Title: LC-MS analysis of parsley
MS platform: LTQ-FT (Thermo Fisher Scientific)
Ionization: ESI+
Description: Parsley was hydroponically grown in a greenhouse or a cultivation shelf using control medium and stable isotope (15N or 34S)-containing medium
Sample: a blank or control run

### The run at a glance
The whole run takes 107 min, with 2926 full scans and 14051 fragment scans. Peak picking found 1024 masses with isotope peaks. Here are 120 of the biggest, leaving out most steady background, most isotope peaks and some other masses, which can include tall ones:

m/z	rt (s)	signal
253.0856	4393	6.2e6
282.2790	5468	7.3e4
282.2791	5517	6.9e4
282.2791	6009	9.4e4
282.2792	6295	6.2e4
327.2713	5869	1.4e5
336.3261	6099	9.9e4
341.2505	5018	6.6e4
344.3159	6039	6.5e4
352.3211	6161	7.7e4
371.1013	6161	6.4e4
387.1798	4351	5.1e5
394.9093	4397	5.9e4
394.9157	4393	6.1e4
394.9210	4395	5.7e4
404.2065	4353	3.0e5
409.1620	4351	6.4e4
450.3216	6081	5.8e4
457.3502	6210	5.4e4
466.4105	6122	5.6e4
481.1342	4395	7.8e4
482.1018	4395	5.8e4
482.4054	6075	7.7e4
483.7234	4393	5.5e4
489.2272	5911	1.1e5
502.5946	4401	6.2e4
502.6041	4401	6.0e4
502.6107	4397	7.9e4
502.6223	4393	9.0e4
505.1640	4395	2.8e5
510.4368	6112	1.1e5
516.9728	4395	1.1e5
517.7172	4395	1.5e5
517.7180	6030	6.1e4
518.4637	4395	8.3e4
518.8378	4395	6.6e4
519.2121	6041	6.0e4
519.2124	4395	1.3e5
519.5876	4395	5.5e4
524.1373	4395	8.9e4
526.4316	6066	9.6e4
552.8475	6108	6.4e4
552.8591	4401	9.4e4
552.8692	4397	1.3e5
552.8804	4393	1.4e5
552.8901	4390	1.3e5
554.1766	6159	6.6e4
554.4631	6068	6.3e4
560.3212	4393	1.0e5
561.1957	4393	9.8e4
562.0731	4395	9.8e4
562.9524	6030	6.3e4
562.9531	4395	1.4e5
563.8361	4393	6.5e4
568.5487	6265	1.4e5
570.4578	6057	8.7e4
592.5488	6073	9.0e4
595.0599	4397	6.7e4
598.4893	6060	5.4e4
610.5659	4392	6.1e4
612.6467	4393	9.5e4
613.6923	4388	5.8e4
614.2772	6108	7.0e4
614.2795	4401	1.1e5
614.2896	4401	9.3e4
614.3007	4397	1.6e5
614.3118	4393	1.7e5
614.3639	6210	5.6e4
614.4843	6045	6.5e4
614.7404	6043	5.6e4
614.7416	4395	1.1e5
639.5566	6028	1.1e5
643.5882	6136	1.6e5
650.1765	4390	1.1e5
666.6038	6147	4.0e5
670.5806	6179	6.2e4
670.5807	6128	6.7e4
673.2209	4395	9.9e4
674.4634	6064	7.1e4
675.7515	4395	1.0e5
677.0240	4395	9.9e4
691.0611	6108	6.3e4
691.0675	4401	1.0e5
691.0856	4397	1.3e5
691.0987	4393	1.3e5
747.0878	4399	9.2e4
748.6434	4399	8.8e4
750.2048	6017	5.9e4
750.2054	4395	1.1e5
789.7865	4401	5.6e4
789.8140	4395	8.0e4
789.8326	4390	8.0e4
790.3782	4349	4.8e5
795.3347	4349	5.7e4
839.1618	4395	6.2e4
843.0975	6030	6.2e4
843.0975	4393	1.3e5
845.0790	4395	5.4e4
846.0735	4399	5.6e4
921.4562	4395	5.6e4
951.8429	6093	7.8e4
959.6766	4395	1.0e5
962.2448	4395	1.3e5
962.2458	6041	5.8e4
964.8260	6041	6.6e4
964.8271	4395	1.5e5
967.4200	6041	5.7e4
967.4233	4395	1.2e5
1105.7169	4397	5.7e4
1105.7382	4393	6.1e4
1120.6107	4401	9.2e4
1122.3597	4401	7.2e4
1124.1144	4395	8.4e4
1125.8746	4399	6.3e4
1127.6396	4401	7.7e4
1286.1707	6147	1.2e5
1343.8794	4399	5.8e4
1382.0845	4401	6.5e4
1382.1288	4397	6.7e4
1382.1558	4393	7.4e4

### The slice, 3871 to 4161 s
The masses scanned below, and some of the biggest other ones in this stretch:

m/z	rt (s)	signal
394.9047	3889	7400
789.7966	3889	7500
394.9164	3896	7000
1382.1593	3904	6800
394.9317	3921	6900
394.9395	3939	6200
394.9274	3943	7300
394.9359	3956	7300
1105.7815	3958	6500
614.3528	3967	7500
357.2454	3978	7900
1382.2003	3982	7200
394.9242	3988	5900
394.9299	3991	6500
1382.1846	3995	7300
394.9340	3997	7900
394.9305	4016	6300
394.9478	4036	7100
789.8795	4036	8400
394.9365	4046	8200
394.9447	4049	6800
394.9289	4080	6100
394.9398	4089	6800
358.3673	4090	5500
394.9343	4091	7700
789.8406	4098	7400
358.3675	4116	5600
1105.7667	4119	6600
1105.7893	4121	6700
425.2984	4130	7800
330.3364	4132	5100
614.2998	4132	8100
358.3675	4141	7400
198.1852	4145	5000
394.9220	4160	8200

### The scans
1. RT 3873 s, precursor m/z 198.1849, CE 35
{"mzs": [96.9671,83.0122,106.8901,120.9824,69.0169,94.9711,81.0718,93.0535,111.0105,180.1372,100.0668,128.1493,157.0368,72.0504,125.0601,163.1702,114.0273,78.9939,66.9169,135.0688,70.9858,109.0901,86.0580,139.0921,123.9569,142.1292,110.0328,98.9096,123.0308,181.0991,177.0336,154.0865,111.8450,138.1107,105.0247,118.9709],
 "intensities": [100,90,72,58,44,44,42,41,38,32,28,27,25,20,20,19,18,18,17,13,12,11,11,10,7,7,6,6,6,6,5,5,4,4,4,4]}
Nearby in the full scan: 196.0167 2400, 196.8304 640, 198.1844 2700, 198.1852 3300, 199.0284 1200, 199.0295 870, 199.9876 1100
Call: Tentative composition C12H24NO+. Much of the strong signal is not assigned to this ion.

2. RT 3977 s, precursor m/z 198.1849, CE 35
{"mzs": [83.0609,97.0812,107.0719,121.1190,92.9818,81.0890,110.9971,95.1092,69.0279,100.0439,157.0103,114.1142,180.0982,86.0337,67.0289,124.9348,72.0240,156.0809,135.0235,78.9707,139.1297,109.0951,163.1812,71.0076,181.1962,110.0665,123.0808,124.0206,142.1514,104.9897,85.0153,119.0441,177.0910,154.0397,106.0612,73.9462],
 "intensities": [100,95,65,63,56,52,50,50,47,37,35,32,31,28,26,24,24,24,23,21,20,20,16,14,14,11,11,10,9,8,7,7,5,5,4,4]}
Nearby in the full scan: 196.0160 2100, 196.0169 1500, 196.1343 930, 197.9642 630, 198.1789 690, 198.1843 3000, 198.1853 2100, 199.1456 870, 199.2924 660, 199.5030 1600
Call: Tentative composition C12H24NO+. Much of the strong signal is not assigned to this ion. The spectrum may be mixed.

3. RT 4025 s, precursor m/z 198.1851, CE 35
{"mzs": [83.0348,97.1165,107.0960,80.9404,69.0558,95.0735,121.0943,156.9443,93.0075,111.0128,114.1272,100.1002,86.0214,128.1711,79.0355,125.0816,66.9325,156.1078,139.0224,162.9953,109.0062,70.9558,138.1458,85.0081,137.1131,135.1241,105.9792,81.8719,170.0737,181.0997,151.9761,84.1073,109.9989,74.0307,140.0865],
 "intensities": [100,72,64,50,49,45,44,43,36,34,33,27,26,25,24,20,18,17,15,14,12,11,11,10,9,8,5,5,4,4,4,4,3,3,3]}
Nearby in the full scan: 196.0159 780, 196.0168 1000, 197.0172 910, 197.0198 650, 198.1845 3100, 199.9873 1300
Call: Tentative composition C12H24NO+. Much of the strong signal is not assigned to this ion.

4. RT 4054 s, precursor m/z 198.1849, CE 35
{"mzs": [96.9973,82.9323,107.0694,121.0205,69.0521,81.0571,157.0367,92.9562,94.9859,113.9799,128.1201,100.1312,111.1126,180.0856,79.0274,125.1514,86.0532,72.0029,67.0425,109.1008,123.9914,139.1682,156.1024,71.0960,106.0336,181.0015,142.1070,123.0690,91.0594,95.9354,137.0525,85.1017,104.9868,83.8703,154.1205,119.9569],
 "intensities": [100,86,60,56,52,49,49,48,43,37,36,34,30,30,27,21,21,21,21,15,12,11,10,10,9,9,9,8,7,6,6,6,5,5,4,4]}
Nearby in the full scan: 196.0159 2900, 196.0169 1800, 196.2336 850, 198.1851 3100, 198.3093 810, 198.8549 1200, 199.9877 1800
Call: Tentative composition C12H24NO+. Much of the strong signal is not assigned to this ion.

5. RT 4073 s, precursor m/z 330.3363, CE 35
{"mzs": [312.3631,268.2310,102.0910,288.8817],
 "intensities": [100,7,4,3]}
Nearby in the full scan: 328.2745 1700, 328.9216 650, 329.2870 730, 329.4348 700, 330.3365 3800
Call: Tentative composition C20H44NO2+. Much of the strong signal is not assigned to this ion.

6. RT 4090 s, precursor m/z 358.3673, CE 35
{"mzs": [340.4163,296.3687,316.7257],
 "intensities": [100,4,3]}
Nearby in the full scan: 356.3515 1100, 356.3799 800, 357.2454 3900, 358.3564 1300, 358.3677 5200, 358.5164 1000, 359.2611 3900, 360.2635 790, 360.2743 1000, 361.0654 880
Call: Tentative composition C22H48NO2+. Much of the strong signal is not assigned to this ion.

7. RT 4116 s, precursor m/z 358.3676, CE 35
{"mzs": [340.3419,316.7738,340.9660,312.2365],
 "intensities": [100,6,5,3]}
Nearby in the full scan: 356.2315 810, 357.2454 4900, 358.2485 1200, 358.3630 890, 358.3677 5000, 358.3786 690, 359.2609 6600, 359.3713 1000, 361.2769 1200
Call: Tentative composition C22H48NO2+. Much of the strong signal is not assigned to this ion.

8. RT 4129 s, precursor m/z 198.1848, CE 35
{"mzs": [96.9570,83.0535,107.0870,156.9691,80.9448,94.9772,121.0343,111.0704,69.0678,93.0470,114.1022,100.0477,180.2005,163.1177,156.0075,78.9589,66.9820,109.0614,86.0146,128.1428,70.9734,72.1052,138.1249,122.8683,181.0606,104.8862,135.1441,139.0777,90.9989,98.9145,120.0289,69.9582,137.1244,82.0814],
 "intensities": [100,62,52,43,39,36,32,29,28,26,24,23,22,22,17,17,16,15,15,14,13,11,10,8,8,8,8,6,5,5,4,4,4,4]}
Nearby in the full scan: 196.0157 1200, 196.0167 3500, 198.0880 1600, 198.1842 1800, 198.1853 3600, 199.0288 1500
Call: Tentative composition C12H24NO+. Much of the strong signal is not assigned to this ion.

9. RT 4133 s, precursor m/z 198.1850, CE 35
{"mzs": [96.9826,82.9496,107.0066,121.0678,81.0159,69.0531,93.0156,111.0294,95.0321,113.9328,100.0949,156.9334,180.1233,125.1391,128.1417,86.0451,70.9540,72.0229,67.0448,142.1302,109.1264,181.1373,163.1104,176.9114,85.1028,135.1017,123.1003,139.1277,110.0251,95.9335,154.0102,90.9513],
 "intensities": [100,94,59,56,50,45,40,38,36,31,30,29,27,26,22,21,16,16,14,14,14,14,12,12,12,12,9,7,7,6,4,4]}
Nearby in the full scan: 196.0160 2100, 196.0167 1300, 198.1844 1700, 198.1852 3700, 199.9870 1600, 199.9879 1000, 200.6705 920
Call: Tentative composition C12H24NO+. Much of the strong signal is not assigned to this ion.

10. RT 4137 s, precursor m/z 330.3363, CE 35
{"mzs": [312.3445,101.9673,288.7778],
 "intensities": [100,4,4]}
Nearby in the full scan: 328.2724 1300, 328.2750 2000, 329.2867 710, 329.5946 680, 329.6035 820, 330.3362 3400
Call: Tentative composition C20H44NO2+. Much of the strong signal is not assigned to this ion.

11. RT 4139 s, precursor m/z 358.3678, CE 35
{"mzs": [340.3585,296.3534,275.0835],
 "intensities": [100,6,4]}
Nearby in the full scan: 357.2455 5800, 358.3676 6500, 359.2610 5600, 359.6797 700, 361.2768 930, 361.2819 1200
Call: Composition C22H48NO2+; not identified further.
Fragment ions: m/z 340.3585 C22H46NO+ loss of H2O

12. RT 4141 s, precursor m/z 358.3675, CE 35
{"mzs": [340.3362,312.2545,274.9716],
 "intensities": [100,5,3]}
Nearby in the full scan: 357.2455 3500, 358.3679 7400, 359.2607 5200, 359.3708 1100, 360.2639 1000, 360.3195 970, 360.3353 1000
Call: Tentative composition C22H48NO2+.

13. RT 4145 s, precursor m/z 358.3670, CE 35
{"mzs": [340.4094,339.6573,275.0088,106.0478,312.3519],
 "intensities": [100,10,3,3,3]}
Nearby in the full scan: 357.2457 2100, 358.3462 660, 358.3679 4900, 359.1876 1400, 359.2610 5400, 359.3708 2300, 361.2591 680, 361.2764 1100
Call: Composition C22H48NO2+; not identified further. A better scan would help confirm this. Much of the strong signal is not assigned to this ion.

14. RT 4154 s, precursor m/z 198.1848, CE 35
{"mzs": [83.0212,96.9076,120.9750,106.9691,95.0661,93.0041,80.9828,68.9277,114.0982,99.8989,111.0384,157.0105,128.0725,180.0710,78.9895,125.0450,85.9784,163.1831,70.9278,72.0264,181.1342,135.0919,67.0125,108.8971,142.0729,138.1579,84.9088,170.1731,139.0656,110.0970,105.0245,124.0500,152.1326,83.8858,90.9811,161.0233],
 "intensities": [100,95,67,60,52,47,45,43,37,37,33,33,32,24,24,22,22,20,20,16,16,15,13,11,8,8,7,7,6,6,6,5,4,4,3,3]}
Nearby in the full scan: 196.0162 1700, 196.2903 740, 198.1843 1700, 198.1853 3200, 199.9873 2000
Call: Tentative composition C12H24NO+. Much of the strong signal is not assigned to this ion.

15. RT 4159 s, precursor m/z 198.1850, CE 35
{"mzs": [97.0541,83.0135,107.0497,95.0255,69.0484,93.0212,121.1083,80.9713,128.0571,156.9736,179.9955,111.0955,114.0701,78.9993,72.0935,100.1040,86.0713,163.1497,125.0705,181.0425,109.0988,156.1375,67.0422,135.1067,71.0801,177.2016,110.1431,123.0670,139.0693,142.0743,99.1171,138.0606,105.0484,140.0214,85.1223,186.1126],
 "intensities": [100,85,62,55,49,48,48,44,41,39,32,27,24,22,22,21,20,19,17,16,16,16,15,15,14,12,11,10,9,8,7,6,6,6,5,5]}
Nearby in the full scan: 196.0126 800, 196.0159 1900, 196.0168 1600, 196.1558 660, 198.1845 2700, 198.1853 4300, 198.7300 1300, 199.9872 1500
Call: Tentative composition C12H24NO+. Much of the strong signal is not assigned to this ion.

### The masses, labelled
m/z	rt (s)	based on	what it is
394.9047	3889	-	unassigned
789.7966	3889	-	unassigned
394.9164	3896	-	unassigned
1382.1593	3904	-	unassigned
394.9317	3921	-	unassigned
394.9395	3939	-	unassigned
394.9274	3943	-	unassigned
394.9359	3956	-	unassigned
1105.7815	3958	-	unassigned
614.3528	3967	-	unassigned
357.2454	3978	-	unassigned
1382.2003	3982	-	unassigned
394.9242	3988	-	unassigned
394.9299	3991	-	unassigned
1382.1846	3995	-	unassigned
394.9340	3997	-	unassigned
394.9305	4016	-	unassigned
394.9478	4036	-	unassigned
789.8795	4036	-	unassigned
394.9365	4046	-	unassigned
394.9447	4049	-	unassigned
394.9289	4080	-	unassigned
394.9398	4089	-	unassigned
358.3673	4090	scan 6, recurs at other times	tentatively C22H48NO2+ (the spectrum may be mixed) (perhaps background, or a peak's tail)
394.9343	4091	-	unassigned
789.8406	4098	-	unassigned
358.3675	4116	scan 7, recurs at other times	tentatively C22H48NO2+ (the spectrum may be mixed) (perhaps background, or a peak's tail)
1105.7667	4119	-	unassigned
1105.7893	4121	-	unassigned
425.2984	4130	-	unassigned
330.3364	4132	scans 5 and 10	tentatively C20H44NO2+ (the spectrum may be mixed)
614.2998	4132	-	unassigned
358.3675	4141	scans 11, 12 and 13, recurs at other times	C22H48NO2+ (perhaps background, or a peak's tail)
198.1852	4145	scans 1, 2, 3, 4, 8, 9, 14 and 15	tentatively C12H24NO+ (the spectrum may be mixed)
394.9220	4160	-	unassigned